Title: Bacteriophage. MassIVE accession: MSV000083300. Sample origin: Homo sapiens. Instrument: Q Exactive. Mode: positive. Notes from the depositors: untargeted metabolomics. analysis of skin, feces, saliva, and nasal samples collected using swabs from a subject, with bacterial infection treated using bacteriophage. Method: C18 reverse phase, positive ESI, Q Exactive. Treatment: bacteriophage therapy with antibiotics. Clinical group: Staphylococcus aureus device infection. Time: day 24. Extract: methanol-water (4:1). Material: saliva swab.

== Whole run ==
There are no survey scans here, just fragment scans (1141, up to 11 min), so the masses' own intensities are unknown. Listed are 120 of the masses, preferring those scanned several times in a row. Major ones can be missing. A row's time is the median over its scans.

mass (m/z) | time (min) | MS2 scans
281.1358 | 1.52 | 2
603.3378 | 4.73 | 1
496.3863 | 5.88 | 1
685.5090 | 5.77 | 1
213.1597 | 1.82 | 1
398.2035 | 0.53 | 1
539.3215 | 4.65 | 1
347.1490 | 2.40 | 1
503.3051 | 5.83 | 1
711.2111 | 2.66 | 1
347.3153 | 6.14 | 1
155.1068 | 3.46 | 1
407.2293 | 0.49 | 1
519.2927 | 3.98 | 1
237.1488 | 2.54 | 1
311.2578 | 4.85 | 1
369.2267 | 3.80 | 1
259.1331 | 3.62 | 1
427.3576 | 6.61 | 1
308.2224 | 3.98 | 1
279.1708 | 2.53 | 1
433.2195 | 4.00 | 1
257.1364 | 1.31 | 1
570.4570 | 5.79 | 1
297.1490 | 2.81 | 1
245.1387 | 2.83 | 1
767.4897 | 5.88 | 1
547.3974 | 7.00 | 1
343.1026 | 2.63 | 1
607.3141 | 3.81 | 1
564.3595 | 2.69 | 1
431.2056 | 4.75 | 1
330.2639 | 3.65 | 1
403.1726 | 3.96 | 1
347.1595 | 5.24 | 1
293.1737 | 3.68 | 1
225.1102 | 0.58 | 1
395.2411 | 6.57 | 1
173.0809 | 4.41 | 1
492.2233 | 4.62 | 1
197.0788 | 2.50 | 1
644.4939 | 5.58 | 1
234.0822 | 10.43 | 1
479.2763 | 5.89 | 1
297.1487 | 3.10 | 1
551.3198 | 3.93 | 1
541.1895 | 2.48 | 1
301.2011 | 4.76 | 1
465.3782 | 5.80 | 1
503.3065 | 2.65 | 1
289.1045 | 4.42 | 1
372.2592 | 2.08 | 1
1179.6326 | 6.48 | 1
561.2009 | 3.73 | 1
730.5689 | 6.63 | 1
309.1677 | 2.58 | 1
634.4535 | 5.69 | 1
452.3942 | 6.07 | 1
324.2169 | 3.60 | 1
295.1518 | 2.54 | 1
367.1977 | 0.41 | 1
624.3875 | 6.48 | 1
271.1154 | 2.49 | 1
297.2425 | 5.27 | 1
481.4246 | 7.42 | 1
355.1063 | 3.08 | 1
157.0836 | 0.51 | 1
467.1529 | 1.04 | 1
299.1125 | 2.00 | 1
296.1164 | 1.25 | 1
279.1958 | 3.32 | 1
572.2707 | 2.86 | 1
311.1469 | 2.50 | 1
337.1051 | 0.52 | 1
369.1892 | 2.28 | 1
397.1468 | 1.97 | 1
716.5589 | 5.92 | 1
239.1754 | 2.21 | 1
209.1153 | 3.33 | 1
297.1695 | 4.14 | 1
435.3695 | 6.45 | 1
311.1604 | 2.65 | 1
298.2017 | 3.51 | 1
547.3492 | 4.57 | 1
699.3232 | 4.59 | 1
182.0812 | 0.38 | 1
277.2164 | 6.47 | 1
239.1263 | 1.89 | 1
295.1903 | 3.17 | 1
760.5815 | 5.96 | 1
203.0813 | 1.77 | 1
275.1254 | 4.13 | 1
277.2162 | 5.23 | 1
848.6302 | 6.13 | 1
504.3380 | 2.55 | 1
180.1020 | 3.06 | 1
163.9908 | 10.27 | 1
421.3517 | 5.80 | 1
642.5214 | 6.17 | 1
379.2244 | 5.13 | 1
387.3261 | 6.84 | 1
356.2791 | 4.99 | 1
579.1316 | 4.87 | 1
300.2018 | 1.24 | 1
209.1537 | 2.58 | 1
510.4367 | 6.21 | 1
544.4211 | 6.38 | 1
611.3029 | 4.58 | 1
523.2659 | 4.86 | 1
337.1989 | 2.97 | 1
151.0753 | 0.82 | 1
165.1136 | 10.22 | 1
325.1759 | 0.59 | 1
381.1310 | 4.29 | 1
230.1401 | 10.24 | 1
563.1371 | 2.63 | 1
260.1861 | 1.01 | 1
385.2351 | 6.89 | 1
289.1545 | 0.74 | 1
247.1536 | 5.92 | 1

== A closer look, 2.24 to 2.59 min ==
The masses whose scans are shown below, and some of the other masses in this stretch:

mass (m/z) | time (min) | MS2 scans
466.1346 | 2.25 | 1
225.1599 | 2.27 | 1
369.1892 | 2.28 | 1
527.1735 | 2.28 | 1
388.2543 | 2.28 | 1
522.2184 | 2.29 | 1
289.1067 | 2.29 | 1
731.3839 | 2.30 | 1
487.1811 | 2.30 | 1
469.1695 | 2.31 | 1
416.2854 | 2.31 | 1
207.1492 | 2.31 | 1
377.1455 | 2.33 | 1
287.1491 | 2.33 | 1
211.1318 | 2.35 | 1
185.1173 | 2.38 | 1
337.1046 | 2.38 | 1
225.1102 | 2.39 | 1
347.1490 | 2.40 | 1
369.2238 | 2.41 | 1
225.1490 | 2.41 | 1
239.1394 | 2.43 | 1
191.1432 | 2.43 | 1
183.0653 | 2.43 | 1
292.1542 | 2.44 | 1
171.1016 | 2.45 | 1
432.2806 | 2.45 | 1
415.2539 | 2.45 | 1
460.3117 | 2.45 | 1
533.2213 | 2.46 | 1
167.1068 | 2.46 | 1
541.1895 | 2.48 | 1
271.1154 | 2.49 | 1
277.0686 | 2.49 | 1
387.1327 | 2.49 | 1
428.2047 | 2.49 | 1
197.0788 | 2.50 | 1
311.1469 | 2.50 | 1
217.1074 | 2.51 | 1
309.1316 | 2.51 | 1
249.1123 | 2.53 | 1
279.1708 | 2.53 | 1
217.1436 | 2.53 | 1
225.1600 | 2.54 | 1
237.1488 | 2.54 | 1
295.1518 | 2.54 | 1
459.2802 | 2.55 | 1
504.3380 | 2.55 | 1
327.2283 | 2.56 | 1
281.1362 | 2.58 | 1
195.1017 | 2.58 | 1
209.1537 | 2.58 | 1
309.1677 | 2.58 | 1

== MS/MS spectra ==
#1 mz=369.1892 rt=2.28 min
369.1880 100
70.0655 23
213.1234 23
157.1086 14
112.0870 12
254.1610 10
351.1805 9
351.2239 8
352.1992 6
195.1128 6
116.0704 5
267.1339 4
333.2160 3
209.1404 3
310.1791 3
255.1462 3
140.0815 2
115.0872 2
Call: Low-mass fragments fit 157.1086 C6H13N4O+, 140.0815 C6H10N3O+, 116.0704 C5H10NO2+, 115.0872 C5H11N2O+, 112.0870 C5H10N3+, 70.0655 C4H8N+.

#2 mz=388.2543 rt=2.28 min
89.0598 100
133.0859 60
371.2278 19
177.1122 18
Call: Best structure, with high confidence: Octaethylene glycol, OCCOCCOCCOCCOCCOCCOCCOCCO (C16H34O9, [M+NH4]+). (p = 0.91). Class: Organooxygen compounds.
Annotated peaks: m/z 371.2278 C16H35O9+ (loss of NH3) | m/z 177.1122 C8H17O4+ from *CCOCCOCCOCCO | m/z 133.0859 C6H13O3+ from *CCOCCOCCO | m/z 89.0598 C4H9O2+ from *CCOCCO
Possible structures for C16H34O9 [M+NH4]+ (probability): 91% Octaethylene glycol, OCCOCCOCCOCCOCCOCCOCCOCCO | 9% other

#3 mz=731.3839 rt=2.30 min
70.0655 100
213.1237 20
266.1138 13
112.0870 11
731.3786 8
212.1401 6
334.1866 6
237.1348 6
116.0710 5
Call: Low-mass fragments fit 112.0870 C5H10N3+, 70.0655 C4H8N+.

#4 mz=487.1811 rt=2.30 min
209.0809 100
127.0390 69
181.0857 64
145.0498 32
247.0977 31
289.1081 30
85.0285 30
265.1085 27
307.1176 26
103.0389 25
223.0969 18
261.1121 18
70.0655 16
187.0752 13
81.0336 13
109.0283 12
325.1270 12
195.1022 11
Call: Neutral losses: C6H10O5 to 325.1270, C6H12O6 to 307.1176. Low-mass fragments fit 145.0498 C6H9O4+, 127.0390 C6H7O3+, 109.0283 C6H5O2+, 103.0389 C4H7O3+, 85.0285 C4H5O2+, 81.0336 C5H5O+, 70.0655 C4H8N+.

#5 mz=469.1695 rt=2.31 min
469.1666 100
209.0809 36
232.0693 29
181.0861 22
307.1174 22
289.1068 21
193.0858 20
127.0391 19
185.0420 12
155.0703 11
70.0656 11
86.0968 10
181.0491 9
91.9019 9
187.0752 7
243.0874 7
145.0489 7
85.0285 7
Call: Neutral losses: C6H10O5 to 307.1174, C6H12O6 to 289.1068. Low-mass fragments fit 155.0703 C8H11O3+, 127.0391 C6H7O3+, 86.0968 C5H12N+, 85.0285 C4H5O2+, 70.0656 C4H8N+.

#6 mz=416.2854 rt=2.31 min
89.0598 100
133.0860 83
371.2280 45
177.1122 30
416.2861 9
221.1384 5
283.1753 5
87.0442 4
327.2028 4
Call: Likely formula C18H38O9 ([M+NH4]+, ion C18H42NO9+). (p = 0.84). Class: Organooxygen compounds.
Annotated peaks: m/z 416.2861 C18H42NO9+ precursor | m/z 371.2280 C16H35O9+ (loss of C2H7N) | m/z 327.2028 C14H31O8+ (loss of C4H11NO) | m/z 283.1753 C12H27O7+ | m/z 221.1384 C10H21O5+ | m/z 177.1122 C8H17O4+ | m/z 133.0860 C6H13O3+ | m/z 89.0598 C4H9O2+ | m/z 87.0442 C4H7O2+
Possible structures for C18H38O9 [M+NH4]+ (probability): 41% 3,6,9,12,15,18,21,24-octaoxahexacosan-1-ol, CCOCCOCCOCCOCCOCCOCCOCCOCCO | 59% other

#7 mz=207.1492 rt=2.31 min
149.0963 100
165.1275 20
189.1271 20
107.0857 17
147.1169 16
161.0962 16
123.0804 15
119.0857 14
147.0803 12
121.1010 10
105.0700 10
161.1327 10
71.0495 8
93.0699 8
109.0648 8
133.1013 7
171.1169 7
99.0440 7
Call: Tentative composition C12H19N2O+. (p = 0.54).
Annotated peaks: m/z 165.1275 C11H17O+ (loss of CH2N2) | m/z 161.0962 C11H13O+ (loss of CH6N2) | m/z 149.0963 C10H13O+ (loss of C2H6N2) | m/z 147.1169 C11H15+ (loss of CH4N2O) | m/z 147.0803 C10H11O+ (loss of C2H8N2) | m/z 133.1013 C10H13+ (loss of C2H6N2O) | m/z 123.0804 C8H11O+ (loss of C4H8N2) | m/z 121.1010 C9H13+ (loss of C3H6N2O) | m/z 119.0857 C9H11+ (loss of C3H8N2O) | m/z 109.0648 C7H9O+ (loss of C5H10N2) | m/z 107.0857 C8H11+ | m/z 105.0700 C8H9+ | m/z 93.0699 C7H9+ | m/z 71.0495 C4H7O+

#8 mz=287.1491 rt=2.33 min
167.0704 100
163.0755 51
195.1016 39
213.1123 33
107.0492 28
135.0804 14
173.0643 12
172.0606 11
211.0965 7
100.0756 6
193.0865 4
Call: Tentatively COc1cc(CCCO)cc(OC)c1OC(CO)CO (C14H22O6, [M+H]+). (p = 0.67). Class: Benzene and substituted derivatives.
Annotated peaks: m/z 213.1123 C11H17O4+ (loss of C3H6O2) | m/z 211.0965 C11H15O4+ (loss of C3H8O2) | m/z 195.1016 C11H15O3+ (loss of C3H8O3) | m/z 193.0865 C11H13O3+ | m/z 167.0704 C9H11O3+ | m/z 135.0804 C9H11O+ | m/z 107.0492 C7H7O+
Possible structures for C14H22O6 [M+H]+ (probability): 67% COc1cc(CCCO)cc(OC)c1OC(CO)CO | 33% other

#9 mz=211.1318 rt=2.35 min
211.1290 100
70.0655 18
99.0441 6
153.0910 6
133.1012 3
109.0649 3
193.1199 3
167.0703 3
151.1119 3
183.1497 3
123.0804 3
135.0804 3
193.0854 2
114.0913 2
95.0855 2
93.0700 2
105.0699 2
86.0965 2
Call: Neutral losses: C2H4O2 to 151.1119. Low-mass fragments fit 151.1119 C10H15O+, 135.0804 C9H11O+, 133.1012 C10H13+, 123.0804 C8H11O+, 109.0649 C7H9O+, 105.0699 C8H9+, 99.0441 C5H7O2+, 95.0855 C7H11+, 93.0700 C7H9+, 86.0965 C5H12N+.

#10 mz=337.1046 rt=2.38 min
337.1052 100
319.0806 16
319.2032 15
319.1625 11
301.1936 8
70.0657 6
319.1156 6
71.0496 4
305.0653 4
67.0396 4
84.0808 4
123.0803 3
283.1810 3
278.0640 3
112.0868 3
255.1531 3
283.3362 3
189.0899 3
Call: Low-mass fragments fit 123.0803 C8H11O+, 112.0868 C5H10N3+, 84.0808 C5H10N+, 71.0496 C4H7O+, 70.0657 C4H8N+.

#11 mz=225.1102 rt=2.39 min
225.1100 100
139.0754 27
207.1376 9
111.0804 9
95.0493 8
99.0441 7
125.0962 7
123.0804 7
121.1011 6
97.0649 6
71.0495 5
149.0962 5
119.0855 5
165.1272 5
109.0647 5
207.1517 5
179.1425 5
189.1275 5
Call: Tentative composition C10H18NaO4+. This spectrum alone may not be enough to confirm it. (p = 0.67).
Annotated peaks: m/z 225.1100 C10H18NaO4+ precursor | m/z 149.0962 C10H13O+ | m/z 139.0754 C8H11O2+ | m/z 125.0962 C8H13O+ | m/z 123.0804 C8H11O+ | m/z 121.1011 C9H13+ | m/z 119.0855 C9H11+ | m/z 111.0804 C7H11O+ | m/z 109.0647 C7H9O+ | m/z 99.0441 C5H7O2+ | m/z 97.0649 C6H9O+ | m/z 95.0493 C6H7O+ | m/z 71.0495 C4H7O+

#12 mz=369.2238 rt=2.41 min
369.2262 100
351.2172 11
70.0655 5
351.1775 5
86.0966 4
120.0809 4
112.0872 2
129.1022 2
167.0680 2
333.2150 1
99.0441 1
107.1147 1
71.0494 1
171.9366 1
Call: Low-mass fragments fit 129.1022 C6H13N2O+, 120.0809 C8H10N+, 112.0872 C5H10N3+, 99.0441 C5H7O2+, 86.0966 C5H12N+, 71.0494 C4H7O+, 70.0655 C4H8N+.

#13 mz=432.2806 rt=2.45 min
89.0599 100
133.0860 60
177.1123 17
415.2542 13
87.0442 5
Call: [M+NH4]+ of C18H38O10, probably Nonaethylene glycol, OCCOCCOCCOCCOCCOCCOCCOCCOCCO. (p = 0.88). Class: Organooxygen compounds.
Annotated peaks: m/z 415.2542 C18H39O10+ (loss of NH3) | m/z 177.1123 C8H17O4+ from *CCOCCOCCOCCO | m/z 133.0860 C6H13O3+ from *CCOCCOCCO | m/z 89.0599 C4H9O2+ from *CCOCCO | m/z 87.0442 C4H7O2+
Possible structures for C18H38O10 [M+NH4]+ (probability): 88% Nonaethylene glycol, OCCOCCOCCOCCOCCOCCOCCOCCOCCO | 12% other

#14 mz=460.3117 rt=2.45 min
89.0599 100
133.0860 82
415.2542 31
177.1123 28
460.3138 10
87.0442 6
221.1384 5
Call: Tentatively PEG-10EO, CCOCCOCCOCCOCCOCCOCCOCCOCCOCCO (C20H42O10, [M+NH4]+). (p = 0.55). Class: Organooxygen compounds.
Annotated peaks: m/z 460.3138 C20H46NO10+ precursor | m/z 415.2542 C18H39O10+ (loss of C2H7N) | m/z 221.1384 C10H21O5+ | m/z 177.1123 C8H17O4+ | m/z 133.0860 C6H13O3+ | m/z 89.0599 C4H9O2+ | m/z 87.0442 C4H7O2+
Possible structures for C20H42O10 [M+NH4]+ (probability): 55% PEG-10EO, CCOCCOCCOCCOCCOCCOCCOCCOCCOCCO | 45% other

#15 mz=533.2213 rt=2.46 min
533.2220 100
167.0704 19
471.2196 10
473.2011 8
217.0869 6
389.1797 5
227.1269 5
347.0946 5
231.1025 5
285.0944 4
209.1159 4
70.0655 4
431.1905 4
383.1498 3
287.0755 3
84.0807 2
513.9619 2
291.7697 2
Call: Neutral losses: C2H4O2 to 473.2011, C12H20O10 to 209.1159. Low-mass fragments fit 84.0807 C5H10N+, 70.0655 C4H8N+.

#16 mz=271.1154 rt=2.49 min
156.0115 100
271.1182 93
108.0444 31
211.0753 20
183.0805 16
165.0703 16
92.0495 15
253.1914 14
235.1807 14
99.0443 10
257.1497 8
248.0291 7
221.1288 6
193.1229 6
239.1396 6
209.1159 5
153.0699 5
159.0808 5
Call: Low-mass fragments fit 108.0444 C6H6NO+, 99.0443 C5H7O2+, 92.0495 C6H6N+.

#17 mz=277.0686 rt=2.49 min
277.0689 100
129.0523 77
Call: Tentatively 2-[2-(2-hydroxyethoxy)ethoxycarbonyl]benzoic acid, O=C(O)c1ccccc1C(=O)OCCOCCO (C12H14O6, [M+Na]+). (p = 0.55). Class: Benzene and substituted derivatives.
Annotated peaks: m/z 277.0689 C12H14NaO6+ precursor | m/z 129.0523 C4H10NaO3+
Possible structures for C12H14O6 [M+Na]+ (probability): 55% 2-[2-(2-hydroxyethoxy)ethoxycarbonyl]benzoic acid, O=C(O)c1ccccc1C(=O)OCCOCCO | 45% other

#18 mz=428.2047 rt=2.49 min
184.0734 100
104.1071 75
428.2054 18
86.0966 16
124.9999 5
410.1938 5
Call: Likely the lipid LPC 9:1;O2 (C17H34NO9P, [M+H]+). (p = 0.78).
Annotated peaks: m/z 428.2054 C17H35NO9P+ precursor | m/z 410.1938 C17H33NO8P+ (loss of H2O) | m/z 184.0734 C5H15NO4P+ | m/z 124.9999 C2H6O4P+ | m/z 104.1071 C5H14NO+ | m/z 86.0966 C5H12N+

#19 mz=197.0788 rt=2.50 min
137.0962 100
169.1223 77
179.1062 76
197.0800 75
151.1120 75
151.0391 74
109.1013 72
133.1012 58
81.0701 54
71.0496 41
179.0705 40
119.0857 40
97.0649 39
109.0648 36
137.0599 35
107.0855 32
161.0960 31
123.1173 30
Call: Tentative composition C8H14NaO4+.

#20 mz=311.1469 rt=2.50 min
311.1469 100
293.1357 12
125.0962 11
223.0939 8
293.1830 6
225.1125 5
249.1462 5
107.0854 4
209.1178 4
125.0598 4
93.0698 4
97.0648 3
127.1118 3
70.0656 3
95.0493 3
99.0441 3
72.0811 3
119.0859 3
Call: Neutral losses: H2O to 293.1357. Low-mass fragments fit 127.1118 C8H15O+, 125.0962 C8H13O+, 125.0598 C7H9O2+, 119.0859 C9H11+, 107.0854 C8H11+, 99.0441 C5H7O2+, 97.0648 C6H9O+, 95.0493 C6H7O+, 93.0698 C7H9+, 72.0811 C4H10N+, 70.0656 C4H8N+.

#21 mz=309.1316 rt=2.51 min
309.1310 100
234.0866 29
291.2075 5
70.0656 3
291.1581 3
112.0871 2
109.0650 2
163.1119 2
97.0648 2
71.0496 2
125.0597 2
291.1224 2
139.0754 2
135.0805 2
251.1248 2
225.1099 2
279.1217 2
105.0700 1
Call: Low-mass fragments fit 163.1119 C11H15O+, 135.0805 C9H11O+, 125.0597 C7H9O2+, 112.0871 C5H10N3+, 109.0650 C7H9O+, 105.0700 C8H9+, 97.0648 C6H9O+, 71.0496 C4H7O+, 70.0656 C4H8N+. Formula candidates: C12H17N6O4+, score 0.33.

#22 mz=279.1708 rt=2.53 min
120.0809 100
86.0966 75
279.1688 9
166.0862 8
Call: [M+H]+ of C15H22N2O3; a weak lead is H-Phe-Leu-OH, CC(C)CC(NC(=O)C(N)Cc1ccccc1)C(=O)O or something close to it. (p = 0.54). Class: Carboxylic acids and derivatives.
Annotated peaks: m/z 279.1688 C15H23N2O3+ precursor | m/z 166.0862 C9H12NO2+ | m/z 120.0809 C8H10N+ | m/z 86.0966 C5H12N+

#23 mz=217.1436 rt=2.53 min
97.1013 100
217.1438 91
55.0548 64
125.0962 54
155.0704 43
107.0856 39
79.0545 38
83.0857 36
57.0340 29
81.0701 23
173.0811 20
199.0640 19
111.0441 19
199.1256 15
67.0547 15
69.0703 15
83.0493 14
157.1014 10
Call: Tentatively the lipid MG 8:0;O (C11H22O5, [M+H-H2O]+). (p = 0.77).
Annotated peaks: m/z 217.1438 C11H21O4+ precursor | m/z 173.0811 C8H13O4+ (loss of C3H8) | m/z 155.0704 C8H11O3+ | m/z 125.0962 C8H13O+ (loss of C3H8O3) | m/z 111.0441 C6H7O2+ | m/z 107.0856 C8H11+ | m/z 97.1013 C7H13+ | m/z 83.0857 C6H11+ | m/z 83.0493 C5H7O+ | m/z 81.0701 C6H9+ | m/z 79.0545 C6H7+ | m/z 69.0703 C5H9+ | m/z 67.0547 C5H7+ | m/z 57.0340 C3H5O+ | m/z 55.0548 C4H7+

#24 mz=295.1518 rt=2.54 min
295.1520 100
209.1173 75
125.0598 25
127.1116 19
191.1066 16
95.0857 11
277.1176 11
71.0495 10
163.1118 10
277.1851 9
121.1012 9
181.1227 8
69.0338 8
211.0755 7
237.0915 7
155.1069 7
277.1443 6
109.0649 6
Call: Likely formula C14H24O5 ([M+Na]+, ion C14H24NaO5+). A better scan would help confirm this. (p = 0.75).
Annotated peaks: m/z 295.1520 C14H24NaO5+ precursor | m/z 209.1173 C12H17O3+ | m/z 191.1066 C12H15O2+ | m/z 181.1227 C11H17O2+ | m/z 163.1118 C11H15O+ | m/z 155.1069 C9H15O2+ | m/z 127.1116 C8H15O+ | m/z 125.0598 C7H9O2+ | m/z 121.1012 C9H13+ | m/z 109.0649 C7H9O+ | m/z 95.0857 C7H11+ | m/z 71.0495 C4H7O+ | m/z 69.0338 C4H5O+

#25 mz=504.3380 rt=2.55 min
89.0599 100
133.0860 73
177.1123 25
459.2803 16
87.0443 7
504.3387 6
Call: Tentatively CCOCCOCCOCCOCCOCCOCCOCCOCCOCCOCCO (C22H46O11, [M+NH4]+). (p = 0.64). Class: Organooxygen compounds.
Annotated peaks: m/z 504.3387 C22H50NO11+ precursor | m/z 459.2803 C20H43O11+ (loss of C2H7N) | m/z 177.1123 C8H17O4+ | m/z 133.0860 C6H13O3+ | m/z 89.0599 C4H9O2+ | m/z 87.0443 C4H7O2+
Possible structures for C22H46O11 [M+NH4]+ (probability): 64% CCOCCOCCOCCOCCOCCOCCOCCOCCOCCOCCO | 3% OCCOCCOCCOCCOCCCCOCCOCCOCCOCCOCCO | 33% other

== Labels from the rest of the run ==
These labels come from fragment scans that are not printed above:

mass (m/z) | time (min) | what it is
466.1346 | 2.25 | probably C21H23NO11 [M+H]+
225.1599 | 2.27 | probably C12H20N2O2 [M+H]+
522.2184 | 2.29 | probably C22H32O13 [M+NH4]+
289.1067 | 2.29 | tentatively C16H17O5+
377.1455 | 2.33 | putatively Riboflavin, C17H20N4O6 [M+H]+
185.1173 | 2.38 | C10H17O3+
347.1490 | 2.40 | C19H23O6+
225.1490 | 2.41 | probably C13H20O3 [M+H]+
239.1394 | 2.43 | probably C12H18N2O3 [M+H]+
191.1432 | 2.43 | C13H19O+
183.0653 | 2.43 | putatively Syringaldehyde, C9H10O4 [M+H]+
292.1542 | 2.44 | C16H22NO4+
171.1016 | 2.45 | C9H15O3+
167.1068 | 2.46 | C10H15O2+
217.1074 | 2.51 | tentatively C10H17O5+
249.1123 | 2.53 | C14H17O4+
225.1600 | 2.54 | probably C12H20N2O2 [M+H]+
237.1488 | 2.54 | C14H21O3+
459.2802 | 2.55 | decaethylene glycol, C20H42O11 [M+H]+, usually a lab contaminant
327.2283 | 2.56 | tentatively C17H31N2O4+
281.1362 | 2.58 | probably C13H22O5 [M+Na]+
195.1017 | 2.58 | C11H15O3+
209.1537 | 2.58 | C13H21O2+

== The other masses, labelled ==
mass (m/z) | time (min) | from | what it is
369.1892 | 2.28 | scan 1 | no label
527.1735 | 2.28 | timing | probably [M+Na]+ of the molecule that gives 522.2184 (C22H32O13)
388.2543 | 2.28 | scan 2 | Octaethylene glycol, C16H34O9 [M+NH4]+, usually a lab contaminant
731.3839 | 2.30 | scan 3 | no label
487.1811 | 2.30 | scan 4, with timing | probably [M+H-H2O]+ of the molecule that gives 522.2184 (C22H32O13)
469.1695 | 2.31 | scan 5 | no label
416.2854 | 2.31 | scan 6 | probably C18H38O9 [M+NH4]+, in a PEG-type series, so probably a contaminant
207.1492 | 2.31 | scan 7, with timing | probably [M+H-H2O]+ of the molecule that gives 225.1599 (C12H20N2O2)
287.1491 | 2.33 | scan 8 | tentatively COc1cc(CCCO)cc(OC)c1OC(CO)CO, C14H22O6 [M+H]+
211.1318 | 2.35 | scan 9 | no label
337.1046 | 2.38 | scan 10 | no label
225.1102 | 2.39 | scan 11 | tentatively C10H18NaO4+
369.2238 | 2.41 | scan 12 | no label
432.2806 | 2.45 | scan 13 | likely Nonaethylene glycol, C18H38O10 [M+NH4]+, usually a lab contaminant
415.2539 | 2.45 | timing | probably [M+H]+ of the molecule that gives 432.2806 (likely Nonaethylene glycol), usually a lab contaminant
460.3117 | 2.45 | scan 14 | tentatively PEG-10EO, C20H42O10 [M+NH4]+, usually a lab contaminant
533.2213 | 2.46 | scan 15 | no label
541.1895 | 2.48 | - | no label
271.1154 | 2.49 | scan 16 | no label
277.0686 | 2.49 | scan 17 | tentatively 2-[2-(2-hydroxyethoxy)ethoxycarbonyl]benzoic acid, C12H14O6 [M+Na]+, usually a lab contaminant
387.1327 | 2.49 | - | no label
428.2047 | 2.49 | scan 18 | likely LPC 9:1;O2, C17H34NO9P [M+H]+
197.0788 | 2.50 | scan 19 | tentatively C8H14NaO4+
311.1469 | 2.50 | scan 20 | no label
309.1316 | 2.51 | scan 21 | no label
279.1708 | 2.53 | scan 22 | tentatively H-Phe-Leu-OH or an isomer, C15H22N2O3 [M+H]+
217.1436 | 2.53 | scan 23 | tentatively MG 8:0;O, C11H22O5 [M+H-H2O]+
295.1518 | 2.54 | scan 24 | probably C14H24O5 [M+Na]+
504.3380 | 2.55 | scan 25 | tentatively CCOCCOCCOCCOCCOCCOCCOCCOCCOCCOCCO, C22H46O11 [M+NH4]+, usually a lab contaminant
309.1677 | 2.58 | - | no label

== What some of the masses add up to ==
- At 2.27 min, 2 masses probably come from one molecule, C12H20N2O2: 225.1599 [M+H]+ and 207.1492 [M+H-H2O]+.
- At 2.29 min, 3 masses probably come from one molecule, C22H32O13: 522.2184 [M+NH4]+, 527.1735 [M+Na]+ and 487.1811 [M+H-H2O]+.
- At 2.45 min, 2 masses probably come from one molecule, likely Nonaethylene glycol (C18H38O10), usually a lab contaminant: 432.2806 [M+NH4]+ and 415.2539 [M+H]+.